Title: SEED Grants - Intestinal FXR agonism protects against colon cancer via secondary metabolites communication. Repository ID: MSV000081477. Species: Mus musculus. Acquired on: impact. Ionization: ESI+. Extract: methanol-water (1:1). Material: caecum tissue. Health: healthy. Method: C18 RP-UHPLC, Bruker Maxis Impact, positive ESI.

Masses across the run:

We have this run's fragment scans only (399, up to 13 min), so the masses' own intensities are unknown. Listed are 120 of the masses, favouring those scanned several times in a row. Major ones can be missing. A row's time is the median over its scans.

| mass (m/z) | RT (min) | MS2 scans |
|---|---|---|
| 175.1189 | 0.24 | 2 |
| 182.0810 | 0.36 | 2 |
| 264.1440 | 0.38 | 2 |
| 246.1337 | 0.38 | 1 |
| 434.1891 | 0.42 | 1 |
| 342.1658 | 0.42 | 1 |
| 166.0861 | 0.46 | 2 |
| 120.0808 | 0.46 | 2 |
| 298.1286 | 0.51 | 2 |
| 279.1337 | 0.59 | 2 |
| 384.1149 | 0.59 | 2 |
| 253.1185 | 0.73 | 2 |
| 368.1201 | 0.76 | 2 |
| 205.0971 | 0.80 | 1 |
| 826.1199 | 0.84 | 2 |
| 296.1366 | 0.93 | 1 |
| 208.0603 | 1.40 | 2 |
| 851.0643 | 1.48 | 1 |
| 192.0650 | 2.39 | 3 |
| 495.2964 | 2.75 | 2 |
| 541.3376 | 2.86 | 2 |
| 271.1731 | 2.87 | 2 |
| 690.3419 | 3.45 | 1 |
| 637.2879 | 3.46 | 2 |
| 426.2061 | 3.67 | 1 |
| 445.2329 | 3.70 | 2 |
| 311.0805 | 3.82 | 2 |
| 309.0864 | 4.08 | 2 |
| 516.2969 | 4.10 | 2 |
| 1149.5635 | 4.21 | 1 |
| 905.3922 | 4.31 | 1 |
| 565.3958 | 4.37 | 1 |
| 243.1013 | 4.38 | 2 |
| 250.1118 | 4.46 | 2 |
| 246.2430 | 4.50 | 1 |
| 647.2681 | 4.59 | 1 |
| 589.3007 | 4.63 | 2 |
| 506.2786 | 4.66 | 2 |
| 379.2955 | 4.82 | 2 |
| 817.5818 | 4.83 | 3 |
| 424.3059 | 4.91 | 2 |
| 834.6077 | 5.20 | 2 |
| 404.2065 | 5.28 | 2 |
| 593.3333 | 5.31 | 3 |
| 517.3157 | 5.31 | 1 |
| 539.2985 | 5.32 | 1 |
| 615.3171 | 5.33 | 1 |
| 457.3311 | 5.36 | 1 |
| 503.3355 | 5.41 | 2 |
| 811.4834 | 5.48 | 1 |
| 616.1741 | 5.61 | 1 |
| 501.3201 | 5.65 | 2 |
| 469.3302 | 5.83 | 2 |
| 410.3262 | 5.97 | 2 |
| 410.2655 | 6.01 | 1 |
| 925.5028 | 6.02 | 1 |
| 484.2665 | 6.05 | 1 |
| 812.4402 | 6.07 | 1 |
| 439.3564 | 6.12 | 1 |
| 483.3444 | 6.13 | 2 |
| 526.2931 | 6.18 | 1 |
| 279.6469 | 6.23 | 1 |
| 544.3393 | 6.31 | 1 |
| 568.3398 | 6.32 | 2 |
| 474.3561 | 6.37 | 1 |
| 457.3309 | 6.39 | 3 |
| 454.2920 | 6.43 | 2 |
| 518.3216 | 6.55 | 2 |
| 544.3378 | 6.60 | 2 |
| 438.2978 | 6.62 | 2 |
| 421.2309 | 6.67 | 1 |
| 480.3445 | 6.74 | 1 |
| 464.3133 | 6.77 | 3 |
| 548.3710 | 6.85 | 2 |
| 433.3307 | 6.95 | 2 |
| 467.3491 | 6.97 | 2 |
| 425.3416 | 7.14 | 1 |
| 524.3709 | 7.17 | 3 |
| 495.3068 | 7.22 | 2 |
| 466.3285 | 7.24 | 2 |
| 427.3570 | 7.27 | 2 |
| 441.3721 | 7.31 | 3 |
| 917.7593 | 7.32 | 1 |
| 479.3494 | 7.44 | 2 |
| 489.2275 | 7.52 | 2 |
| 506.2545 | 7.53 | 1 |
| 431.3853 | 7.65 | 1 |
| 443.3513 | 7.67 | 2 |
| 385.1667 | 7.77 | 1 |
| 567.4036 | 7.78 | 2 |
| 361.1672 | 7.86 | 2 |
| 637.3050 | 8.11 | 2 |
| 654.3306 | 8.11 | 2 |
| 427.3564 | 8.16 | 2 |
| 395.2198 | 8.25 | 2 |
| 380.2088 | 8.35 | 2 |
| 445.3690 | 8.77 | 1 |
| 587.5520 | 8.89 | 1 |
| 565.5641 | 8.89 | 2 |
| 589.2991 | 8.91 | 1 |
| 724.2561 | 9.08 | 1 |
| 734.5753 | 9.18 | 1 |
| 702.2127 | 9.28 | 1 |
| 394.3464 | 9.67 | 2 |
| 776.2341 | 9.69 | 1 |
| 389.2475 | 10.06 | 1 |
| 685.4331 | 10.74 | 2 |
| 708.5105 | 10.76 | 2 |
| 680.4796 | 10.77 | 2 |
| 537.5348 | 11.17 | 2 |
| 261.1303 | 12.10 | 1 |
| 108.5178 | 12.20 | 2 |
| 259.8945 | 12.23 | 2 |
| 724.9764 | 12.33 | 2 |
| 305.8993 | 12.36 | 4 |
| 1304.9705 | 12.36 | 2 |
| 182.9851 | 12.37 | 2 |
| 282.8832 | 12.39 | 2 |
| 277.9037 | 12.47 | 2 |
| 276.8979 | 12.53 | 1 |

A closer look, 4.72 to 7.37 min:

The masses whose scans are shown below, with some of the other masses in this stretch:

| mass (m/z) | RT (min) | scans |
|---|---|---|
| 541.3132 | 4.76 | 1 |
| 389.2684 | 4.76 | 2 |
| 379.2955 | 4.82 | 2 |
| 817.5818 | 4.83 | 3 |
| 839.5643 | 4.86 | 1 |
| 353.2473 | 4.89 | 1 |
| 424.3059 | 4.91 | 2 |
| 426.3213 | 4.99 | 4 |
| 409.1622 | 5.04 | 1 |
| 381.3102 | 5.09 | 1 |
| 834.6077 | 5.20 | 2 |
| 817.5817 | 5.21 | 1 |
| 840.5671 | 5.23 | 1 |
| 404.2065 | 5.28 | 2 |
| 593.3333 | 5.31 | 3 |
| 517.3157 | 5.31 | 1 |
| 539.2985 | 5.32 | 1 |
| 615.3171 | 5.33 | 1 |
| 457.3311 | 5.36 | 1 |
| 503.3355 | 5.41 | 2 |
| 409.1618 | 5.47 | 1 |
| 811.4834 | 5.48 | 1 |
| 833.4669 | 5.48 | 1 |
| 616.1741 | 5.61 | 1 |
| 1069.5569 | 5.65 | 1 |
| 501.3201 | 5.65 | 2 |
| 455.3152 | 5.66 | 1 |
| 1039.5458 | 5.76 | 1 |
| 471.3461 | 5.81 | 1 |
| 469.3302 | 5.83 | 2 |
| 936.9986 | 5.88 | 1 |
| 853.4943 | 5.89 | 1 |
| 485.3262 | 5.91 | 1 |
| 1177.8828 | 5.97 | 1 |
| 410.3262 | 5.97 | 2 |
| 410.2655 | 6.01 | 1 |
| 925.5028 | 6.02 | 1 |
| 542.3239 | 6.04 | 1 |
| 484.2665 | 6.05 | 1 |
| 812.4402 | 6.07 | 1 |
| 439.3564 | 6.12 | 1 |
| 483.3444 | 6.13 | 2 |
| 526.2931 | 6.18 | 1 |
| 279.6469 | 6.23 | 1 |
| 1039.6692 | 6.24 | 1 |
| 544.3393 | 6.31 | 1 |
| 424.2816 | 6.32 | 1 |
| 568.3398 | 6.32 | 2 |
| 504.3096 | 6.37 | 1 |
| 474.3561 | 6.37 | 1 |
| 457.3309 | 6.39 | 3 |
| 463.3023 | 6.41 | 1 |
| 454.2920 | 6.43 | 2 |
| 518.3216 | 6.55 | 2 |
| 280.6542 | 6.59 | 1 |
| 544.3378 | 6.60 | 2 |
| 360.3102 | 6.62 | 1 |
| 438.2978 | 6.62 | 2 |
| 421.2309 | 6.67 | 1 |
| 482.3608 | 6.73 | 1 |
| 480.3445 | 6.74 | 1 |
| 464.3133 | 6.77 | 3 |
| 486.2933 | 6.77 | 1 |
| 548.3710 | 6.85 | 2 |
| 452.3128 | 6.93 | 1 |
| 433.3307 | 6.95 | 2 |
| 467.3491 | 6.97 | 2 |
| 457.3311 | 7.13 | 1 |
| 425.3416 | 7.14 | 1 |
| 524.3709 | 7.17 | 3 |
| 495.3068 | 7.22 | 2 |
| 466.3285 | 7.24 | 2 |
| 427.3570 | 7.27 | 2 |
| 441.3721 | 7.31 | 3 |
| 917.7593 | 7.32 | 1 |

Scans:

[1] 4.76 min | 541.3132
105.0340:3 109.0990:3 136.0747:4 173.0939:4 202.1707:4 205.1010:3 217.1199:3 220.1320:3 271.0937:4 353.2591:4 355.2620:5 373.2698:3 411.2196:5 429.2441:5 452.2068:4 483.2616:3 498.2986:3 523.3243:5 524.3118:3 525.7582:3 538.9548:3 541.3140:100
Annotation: The ion is C30H46NaO7+. This ion alone may not settle the call.

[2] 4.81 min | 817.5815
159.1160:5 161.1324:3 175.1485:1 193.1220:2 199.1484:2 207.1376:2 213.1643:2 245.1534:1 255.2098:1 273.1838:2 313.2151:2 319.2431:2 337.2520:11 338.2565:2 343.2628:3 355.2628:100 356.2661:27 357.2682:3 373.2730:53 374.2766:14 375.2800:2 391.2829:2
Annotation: Assigned ions: 373.2730 C24H37O3+, 355.2628 C24H35O2+, 337.2520 C24H33O+. The ion is C48H81O10+. (p = 1.00) Likely class: Steroids and steroid derivatives.

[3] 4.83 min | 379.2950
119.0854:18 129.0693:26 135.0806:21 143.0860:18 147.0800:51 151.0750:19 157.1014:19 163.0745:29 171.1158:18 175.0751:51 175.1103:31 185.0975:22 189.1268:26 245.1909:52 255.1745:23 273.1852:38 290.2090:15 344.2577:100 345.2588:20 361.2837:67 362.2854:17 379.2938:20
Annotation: Fragments: 361.2837 C22H37N2O2+, 344.2577 C22H34NO2+, 245.1909 C17H25O+, 175.0751 C11H11O2+. Ion formula probably C22H39N2O3+. (p = 0.54)

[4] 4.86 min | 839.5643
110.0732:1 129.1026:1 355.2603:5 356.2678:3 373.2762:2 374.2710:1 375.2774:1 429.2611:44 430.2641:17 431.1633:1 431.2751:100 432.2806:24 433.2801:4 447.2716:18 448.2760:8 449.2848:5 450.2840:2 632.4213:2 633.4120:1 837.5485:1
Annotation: Assigned ions: 449.2848 C33H37O+, 447.2716 C24H40NaO6+, 429.2611 C24H38NaO5+. The ion is C48H80NaO10+. (p = 1.00) Likely class: Steroids and steroid derivatives.

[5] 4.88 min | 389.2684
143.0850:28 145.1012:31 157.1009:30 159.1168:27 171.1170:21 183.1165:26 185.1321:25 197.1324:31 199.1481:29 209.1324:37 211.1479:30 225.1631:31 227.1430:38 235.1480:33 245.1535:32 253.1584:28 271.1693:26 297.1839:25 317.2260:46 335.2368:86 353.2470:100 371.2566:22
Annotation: Assigned product ions: 353.2470 C24H33O2+, 335.2368 C24H31O+. The ion is C24H37O4+. (p = 1.00) Likely class: Steroids and steroid derivatives. Possibly formed in the source.

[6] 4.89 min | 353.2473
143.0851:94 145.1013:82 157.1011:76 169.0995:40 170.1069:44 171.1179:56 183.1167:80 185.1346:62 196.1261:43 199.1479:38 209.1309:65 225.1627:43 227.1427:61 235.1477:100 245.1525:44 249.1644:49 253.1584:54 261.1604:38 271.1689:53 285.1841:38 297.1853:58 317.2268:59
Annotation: Assigned product ions: 235.1477 C18H19+, 143.0851 C11H11+. The ion is C24H33O2+. Possibly formed in the source. (p = 1.00)

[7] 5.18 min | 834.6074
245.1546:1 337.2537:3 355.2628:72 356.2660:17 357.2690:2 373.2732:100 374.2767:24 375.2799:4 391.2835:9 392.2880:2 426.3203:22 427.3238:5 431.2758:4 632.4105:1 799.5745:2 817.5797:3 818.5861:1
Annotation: Fragment formulas: 426.3203 C24H44NO5+, 391.2835 C24H39O4+, 373.2732 C24H37O3+, 355.2628 C24H35O2+. The ion is C48H84NO10+. (p = 0.97) Likely class: Steroids and steroid derivatives.

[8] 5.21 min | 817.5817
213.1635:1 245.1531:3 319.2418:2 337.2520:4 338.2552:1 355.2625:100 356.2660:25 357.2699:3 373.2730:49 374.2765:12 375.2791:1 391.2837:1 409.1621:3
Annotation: Fragment formulas: 373.2730 C24H37O3+, 355.2625 C24H35O2+, 337.2520 C24H33O+. The ion is C48H81O10+. (p = 1.00) Likely class: Steroids and steroid derivatives.

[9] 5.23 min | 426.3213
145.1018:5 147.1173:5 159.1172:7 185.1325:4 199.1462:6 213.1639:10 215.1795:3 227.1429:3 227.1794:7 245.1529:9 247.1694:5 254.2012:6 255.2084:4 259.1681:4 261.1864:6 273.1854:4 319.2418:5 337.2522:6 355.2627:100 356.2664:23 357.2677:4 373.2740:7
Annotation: Assigned ions: 355.2627 C24H35O2+, 213.1639 C16H21+, 159.1172 C12H15+. Tentative: cholic acid (C24H40O5, [M+NH4]+), CC(CCC(=O)O)C1CCC2C3C(O)CC4CC(O)CCC4(C)C3CC(O)C12C, or a close isomer.

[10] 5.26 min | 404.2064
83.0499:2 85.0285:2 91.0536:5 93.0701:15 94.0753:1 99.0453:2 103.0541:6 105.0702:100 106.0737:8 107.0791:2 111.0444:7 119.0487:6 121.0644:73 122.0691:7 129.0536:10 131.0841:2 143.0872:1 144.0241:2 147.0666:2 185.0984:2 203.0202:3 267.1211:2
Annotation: Peaks explained: 129.0536 C6H9O3+, 121.0644 C8H9O+, 105.0702 C8H9+, 93.0701 C7H9+. Likely formula C22H26O6 ([M+NH4]+, ion C22H30NO6+). (p = 0.99).
Possible structures for C22H26O6 [M+NH4]+ (probability): Cc1ccc(C2OC3COC(c4ccc(C)cc4)OC3C(C(O)CO)O2)cc1, p=46% | Cc1ccc(C2OCC(C(O)C(O)C3COC(c4ccc(C)cc4)O3)O2)cc1, p=8% | Cc1ccccc1C1OC2COC(c3ccccc3C)OC2C(C(O)CO)O1, p=5% | Cc1ccc(C2OCC(C3OC(c4ccc(C)cc4)OC3C(O)CO)O2)cc1, p=5% | none of these, p=36%

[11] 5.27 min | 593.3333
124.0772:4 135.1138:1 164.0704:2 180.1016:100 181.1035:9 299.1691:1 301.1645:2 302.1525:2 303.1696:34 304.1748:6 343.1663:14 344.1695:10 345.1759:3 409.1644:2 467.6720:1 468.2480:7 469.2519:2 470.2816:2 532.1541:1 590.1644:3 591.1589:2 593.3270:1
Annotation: Assigned product ions: 468.2480 C26H34N3O5+, 343.1663 C19H23N2O4+, 303.1696 C17H23N2O3+, 180.1016 C10H14NO2+. Tentatively Urobilinogen, CCC1=C(C)C(Cc2[nH]c(Cc3[nH]c(CC4NC(=O)C(C)=C4CC)c(C)c3CCC(=O)O)c(CCC(=O)O)c2C)NC1=O (C33H44N4O6, [M+H]+). (p = 0.68). Likely class: Tetrapyrroles and derivatives.
Possible structures for C33H44N4O6 [M+H]+ (probability): Urobilinogen, CCC1=C(C)C(Cc2[nH]c(Cc3[nH]c(CC4NC(=O)C(C)=C4CC)c(C)c3CCC(=O)O)c(CCC(=O)O)c2C)NC1=O, p=68% | CCC1=C(C)C(Cc2[nH]c(Cc3[nH]c(CC4NC(=O)C(CC)=C4C)c(C)c3CCC(=O)O)c(CCC(=O)O)c2C)NC1=O, p=6% | none of these, p=26%

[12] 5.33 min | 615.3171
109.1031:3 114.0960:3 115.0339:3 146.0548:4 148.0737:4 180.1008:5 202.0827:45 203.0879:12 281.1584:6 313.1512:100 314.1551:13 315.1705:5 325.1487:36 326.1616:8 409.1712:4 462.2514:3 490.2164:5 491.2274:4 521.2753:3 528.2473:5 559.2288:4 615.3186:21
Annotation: Appears at about the same time as scan 11, and together they fit one molecule, C33H44N4O6, as [M+H]+ there and [M+Na]+ here. Fragments: 325.1487 C12H22N4NaO5+, 202.0827 C7H12N3O4+. Tentatively Urobilinogen, CCC1=C(C)C(Cc2[nH]c(Cc3[nH]c(CC4NC(=O)C(C)=C4CC)c(C)c3CCC(=O)O)c(CCC(=O)O)c2C)NC1=O (C33H44N4O6, [M+Na]+). (p = 0.53). Likely class: Tetrapyrroles and derivatives.
Possible structures for C33H44N4O6 [M+Na]+ (probability): Urobilinogen, CCC1=C(C)C(Cc2[nH]c(Cc3[nH]c(CC4NC(=O)C(C)=C4CC)c(C)c3CCC(=O)O)c(CCC(=O)O)c2C)NC1=O, p=53% | CCC1=C(C)C(Cc2[nH]c(Cc3[nH]c(CC4NC(=O)C(CC)=C4C)c(C)c3CCC(=O)O)c(CCC(=O)O)c2C)NC1=O, p=16% | none of these, p=31%

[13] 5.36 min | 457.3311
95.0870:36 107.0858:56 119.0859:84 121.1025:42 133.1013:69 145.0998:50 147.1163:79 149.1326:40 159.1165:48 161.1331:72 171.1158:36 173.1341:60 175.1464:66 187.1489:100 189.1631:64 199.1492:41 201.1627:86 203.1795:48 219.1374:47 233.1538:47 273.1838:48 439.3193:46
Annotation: Peaks explained: 187.1489 C14H19+, 119.0859 C9H11+. The ion is C29H45O4+. (p = 1.00)

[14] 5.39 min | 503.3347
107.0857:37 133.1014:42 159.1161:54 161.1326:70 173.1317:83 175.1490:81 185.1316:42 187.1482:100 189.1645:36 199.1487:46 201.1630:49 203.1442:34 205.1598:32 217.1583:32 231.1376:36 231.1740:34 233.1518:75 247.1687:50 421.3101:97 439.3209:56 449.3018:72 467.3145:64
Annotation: Neutral losses: H4O2 (two waters) to 467.3145. [M+H]+ of C30H46O6. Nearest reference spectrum ilexgeninA, CC1CCC2(C(=O)O)CCC3(C)C(=CCC4C5(C)CCC(O)C(C)(C(=O)O)C5CCC43C)C2C1(C)O; the fit is partial, so an isomer is as likely.

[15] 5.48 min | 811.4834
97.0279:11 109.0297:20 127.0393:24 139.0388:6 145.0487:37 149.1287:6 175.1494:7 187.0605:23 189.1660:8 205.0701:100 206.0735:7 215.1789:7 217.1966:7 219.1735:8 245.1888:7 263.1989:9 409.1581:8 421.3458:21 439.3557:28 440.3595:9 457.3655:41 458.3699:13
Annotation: Fragment formulas: 439.3557 C30H47O2+, 421.3458 C30H45O+, 205.0701 C8H13O6+, 187.0605 C8H11O5+, 145.0487 C6H9O4+, 127.0393 C6H7O3+. Likely formula C43H70O14 ([M+H]+, ion C43H71O14+). (p = 0.92) Likely class: Prenol lipids.

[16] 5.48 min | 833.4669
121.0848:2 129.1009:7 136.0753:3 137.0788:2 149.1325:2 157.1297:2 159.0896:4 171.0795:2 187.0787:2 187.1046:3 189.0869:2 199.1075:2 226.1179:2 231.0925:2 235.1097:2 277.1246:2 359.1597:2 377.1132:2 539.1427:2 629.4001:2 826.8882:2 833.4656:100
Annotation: Elutes with scan 15, and the two masses fit one molecule, C43H70O14, as [M+H]+ there and [M+Na]+ here. Without that clue: Fragments with one fitting formula: 149.1325 C11H17+.

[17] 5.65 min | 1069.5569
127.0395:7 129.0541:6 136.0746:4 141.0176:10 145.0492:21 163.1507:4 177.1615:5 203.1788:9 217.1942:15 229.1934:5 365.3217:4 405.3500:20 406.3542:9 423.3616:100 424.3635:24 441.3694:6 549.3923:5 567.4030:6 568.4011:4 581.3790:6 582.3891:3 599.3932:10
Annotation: Fragment formulas: 423.3616 C30H47O+, 405.3500 C30H45+, 145.0492 C6H9O4+. Likely Soyasaponin bg, CC1=C(O)C(=O)CC(OC2CC(C)(C)CC3C4=CCC5C6(C)CCC(OC7OC(C(=O)O)C(O)C(O)C7OC7OC(CO)C(O)C(O)C7OC7OC(C)C(O)C(O)C7O)C(C)(CO)C6CCC5(C)C4(C)CCC23C)O1 or a close isomer (C54H84O21, [M+H]+). (p = 0.70)

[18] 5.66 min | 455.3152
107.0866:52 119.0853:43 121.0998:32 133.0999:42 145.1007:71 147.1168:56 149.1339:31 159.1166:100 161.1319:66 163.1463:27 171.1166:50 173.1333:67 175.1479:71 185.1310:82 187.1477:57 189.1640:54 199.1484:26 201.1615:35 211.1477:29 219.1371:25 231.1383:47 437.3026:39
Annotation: The ion is C29H43O4+. (p = 0.99)

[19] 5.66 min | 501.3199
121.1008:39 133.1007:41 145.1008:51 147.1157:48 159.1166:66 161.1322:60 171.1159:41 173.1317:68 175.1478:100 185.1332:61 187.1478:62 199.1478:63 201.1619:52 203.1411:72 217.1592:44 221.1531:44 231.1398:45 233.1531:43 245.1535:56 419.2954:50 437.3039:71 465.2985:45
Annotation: Assigned ions: 437.3039 C29H41O3+, 199.1478 C15H19+, 187.1478 C14H19+, 175.1478 C13H19+, 173.1317 C13H17+, 159.1166 C12H15+. The ion is C30H45O6+. (p = 1.00)

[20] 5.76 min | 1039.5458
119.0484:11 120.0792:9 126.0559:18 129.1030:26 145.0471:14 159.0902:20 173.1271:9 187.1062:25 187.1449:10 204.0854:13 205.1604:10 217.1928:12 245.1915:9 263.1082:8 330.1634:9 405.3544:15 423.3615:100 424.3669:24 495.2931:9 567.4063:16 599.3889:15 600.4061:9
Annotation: No confident match or formula.

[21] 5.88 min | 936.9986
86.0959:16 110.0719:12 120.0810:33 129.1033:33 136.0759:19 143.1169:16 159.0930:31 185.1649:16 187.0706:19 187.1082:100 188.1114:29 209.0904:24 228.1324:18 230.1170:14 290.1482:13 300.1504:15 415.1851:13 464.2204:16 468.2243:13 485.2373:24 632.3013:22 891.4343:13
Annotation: Fragments with one fitting formula: 136.0759 C8H10NO+, 120.0810 C8H10N+, 86.0959 C5H12N+. Possible markers: 136.0759 (tyrosine immonium), 120.0810 (phenylalanine immonium), 86.0959 (leucine or isoleucine immonium).

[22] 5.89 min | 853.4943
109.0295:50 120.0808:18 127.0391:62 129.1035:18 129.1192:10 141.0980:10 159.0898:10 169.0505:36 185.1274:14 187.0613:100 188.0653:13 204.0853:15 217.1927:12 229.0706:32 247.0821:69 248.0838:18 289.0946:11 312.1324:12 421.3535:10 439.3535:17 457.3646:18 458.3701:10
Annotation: Fragments with one fitting formula: 127.0391 C6H7O3+, 120.0808 C8H10N+. Possible markers: 120.0808 (phenylalanine immonium).

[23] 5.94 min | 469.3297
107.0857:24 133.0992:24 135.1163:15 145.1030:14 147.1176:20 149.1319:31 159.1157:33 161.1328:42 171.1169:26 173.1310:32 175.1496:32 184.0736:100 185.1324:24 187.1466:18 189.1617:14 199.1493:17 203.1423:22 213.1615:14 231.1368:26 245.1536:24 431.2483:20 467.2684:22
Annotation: Fragments with one fitting formula: 171.1169 C13H15+, 161.1328 C12H17+, 149.1319 C11H17+, 135.1163 C10H15+, 107.0857 C8H11+.

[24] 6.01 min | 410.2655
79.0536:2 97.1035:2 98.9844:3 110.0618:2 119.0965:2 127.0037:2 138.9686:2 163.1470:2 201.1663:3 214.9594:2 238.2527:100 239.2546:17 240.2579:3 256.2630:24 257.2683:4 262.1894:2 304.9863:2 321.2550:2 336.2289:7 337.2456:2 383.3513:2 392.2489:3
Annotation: Assigned ions: 336.2289 C16H35NO4P+, 256.2630 C16H34NO+, 238.2527 C16H32N+. Probably LPE O-14:1, C19H40NO6P, as [M+H]+. (p = 0.73)

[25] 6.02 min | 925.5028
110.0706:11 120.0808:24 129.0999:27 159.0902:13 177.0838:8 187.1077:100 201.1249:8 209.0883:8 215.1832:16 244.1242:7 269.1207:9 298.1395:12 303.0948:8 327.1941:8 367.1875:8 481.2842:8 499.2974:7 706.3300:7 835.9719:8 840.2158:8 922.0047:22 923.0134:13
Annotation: Fragments with one fitting formula: 120.0808 C8H10N+, 110.0706 C5H8N3+. Possible markers: 120.0808 (phenylalanine immonium).

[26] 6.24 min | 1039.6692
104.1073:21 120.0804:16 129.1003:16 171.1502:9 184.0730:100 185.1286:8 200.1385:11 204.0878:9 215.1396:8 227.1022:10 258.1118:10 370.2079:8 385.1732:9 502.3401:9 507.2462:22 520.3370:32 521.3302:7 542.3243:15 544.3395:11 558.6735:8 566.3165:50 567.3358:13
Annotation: Ion formula probably C52H101N2O14P2+. This scan alone may not settle the call. (p = 0.82)

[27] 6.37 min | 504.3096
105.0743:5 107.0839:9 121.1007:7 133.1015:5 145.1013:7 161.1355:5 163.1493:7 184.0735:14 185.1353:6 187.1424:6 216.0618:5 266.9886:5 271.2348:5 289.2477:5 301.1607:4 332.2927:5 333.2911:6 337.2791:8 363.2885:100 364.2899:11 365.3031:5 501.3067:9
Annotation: Fragment formulas: 363.2885 C23H39O3+, 184.0735 C5H15NO4P+, 145.1013 C11H13+, 121.1007 C9H13+. Ion formula probably C25H47NO7P+. (p = 0.59) Likely class: Glycerophospholipids.

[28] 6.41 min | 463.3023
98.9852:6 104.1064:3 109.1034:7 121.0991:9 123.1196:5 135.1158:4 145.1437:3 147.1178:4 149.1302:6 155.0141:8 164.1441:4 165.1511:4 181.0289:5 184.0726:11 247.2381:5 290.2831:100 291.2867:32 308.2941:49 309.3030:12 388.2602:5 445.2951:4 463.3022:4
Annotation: No confident match or formula.

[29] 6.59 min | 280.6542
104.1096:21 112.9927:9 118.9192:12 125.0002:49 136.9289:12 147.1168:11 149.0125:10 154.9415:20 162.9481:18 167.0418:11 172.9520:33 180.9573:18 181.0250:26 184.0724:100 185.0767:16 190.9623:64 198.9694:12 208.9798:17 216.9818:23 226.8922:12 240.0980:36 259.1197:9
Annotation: Unknown.

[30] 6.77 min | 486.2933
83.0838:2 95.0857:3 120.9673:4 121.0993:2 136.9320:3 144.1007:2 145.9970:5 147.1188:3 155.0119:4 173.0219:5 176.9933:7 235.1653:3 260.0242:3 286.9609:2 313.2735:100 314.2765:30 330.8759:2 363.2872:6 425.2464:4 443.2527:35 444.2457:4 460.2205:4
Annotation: Assigned product ions: 443.2527 C21H41NaO6P+, 363.2872 C21H40NaO3+, 313.2735 C19H37O3+, 145.9970 C2H6NNaO3P+. A weak lead: LPE O-18:2, C23H46NO6P, [M+Na]+. (p = 0.54)

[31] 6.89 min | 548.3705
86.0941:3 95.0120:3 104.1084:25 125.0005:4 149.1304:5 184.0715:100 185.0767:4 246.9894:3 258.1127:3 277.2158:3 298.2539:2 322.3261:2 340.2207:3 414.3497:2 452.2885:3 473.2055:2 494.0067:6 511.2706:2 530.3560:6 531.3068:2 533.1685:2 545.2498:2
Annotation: The ion is C28H55NO7P+. This scan alone may not settle the call.

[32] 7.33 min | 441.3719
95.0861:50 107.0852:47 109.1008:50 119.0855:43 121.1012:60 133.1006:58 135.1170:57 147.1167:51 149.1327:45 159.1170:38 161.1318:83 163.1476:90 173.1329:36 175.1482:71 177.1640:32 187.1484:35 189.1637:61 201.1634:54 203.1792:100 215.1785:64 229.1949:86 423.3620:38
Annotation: Peaks explained: 229.1949 C17H25+, 203.1792 C15H23+, 163.1476 C12H19+. [M+H]+ of Soyaspongenol C (C30H48O2); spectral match. CC1(C)C=CC2(C)CCC3(C)C(=CCC4C5(C)CCC(O)C(C)(CO)C5CCC43C)C2C1 Stereochemistry is not determined. Compound class: Lipids and lipid-like molecules > Prenol lipids.

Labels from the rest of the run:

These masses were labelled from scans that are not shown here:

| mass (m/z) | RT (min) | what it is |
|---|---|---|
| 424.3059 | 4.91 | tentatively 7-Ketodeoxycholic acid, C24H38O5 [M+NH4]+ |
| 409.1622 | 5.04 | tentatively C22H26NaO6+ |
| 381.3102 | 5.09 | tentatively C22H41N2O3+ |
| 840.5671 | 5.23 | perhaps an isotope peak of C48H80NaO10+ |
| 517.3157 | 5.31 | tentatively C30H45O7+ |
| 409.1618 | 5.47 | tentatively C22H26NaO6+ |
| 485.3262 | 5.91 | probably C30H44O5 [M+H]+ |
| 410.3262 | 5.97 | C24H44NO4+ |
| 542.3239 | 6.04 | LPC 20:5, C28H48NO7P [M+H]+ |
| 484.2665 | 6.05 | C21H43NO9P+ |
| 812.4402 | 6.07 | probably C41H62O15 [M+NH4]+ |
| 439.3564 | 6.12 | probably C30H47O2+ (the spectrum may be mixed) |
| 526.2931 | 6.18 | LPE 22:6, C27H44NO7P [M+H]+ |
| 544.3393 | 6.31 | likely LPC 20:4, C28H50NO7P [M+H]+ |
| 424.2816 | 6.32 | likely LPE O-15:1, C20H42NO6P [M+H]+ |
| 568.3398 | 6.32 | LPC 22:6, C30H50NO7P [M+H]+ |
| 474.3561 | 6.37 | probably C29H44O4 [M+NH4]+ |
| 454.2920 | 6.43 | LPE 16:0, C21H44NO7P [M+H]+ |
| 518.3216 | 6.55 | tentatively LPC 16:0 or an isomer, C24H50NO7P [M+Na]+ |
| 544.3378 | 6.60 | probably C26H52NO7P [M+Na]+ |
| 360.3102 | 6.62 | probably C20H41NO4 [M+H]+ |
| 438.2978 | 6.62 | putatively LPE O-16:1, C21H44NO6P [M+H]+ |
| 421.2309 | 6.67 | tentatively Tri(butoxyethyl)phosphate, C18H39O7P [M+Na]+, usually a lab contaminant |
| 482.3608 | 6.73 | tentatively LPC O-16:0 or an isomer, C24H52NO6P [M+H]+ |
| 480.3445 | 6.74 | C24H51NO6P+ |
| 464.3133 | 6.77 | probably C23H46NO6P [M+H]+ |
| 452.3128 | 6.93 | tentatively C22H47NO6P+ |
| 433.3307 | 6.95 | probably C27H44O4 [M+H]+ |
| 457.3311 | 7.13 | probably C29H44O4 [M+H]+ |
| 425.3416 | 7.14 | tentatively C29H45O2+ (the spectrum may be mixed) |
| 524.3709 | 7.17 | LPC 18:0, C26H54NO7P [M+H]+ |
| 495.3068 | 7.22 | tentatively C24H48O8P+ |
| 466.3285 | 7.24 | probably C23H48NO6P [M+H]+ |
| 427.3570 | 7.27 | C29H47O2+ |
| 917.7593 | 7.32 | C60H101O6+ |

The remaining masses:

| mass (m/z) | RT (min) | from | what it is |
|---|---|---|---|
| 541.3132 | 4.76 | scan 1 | probably C30H46NaO7+ |
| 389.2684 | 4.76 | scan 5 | C24H37O4+ |
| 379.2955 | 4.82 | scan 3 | tentatively C22H39N2O3+ |
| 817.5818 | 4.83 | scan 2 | C48H81O10+ |
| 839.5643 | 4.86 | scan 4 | C48H80NaO10+ |
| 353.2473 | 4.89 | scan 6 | C24H33O2+ |
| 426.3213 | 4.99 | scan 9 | tentatively cholic acid or an isomer, C24H40O5 [M+NH4]+ |
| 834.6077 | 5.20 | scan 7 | C48H84NO10+ |
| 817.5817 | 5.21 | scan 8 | C48H81O10+ |
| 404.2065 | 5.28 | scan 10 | probably C22H26O6 [M+NH4]+ |
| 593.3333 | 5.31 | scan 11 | tentatively Urobilinogen, C33H44N4O6 [M+H]+ |
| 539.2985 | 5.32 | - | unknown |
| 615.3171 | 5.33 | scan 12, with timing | probably [M+Na]+ of the molecule that gives 593.3333 (tentatively Urobilinogen) |
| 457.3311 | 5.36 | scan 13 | C29H45O4+ |
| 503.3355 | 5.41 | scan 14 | tentatively ilexgeninA or an isomer, C30H46O6 [M+H]+ |
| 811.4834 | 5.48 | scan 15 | probably C43H70O14 [M+H]+ |
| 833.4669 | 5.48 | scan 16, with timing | probably [M+Na]+ of the molecule that gives 811.4834 (C43H70O14) |
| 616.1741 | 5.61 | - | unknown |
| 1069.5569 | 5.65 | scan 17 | likely Soyasaponin bg or an isomer, C54H84O21 [M+H]+ |
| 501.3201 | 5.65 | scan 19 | C30H45O6+ |
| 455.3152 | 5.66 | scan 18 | C29H43O4+ |
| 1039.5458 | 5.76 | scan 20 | unknown |
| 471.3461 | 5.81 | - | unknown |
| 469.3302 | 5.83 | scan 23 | unknown |
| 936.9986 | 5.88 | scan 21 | unknown |
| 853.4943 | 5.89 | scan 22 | unknown |
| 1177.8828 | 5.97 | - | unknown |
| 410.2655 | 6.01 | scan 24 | likely LPE O-14:1, C19H40NO6P [M+H]+ |
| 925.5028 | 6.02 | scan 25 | unknown |
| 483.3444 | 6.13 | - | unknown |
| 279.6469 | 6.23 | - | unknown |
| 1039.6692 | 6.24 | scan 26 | tentatively C52H101N2O14P2+ |
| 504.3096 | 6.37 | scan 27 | tentatively C25H47NO7P+ |
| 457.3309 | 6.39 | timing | probably [M+H]+ of the molecule that gives 474.3561 (C29H44O4) |
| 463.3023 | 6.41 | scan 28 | unknown |
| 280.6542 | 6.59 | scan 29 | unknown |
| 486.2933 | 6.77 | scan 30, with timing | probably [M+Na]+ of the molecule that gives 464.3133 (C23H46NO6P) |
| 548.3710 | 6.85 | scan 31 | probably C28H55NO7P+ |
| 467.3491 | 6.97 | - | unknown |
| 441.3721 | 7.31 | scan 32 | putatively Soyaspongenol C, C30H48O2 [M+H]+ |

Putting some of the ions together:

- At 5.31 min, 2 masses probably come from one molecule, tentatively Urobilinogen (C33H44N4O6): 593.3333 [M+H]+ and 615.3171 [M+Na]+.
- At 5.48 min, 2 masses probably come from one molecule, C43H70O14: 811.4834 [M+H]+ and 833.4669 [M+Na]+.
- At 6.37 min, 2 masses probably come from one molecule, C29H44O4: 474.3561 [M+NH4]+ and 457.3309 [M+H]+.
- At 6.77 min, 2 masses probably come from one molecule, C23H46NO6P: 464.3133 [M+H]+ and 486.2933 [M+Na]+.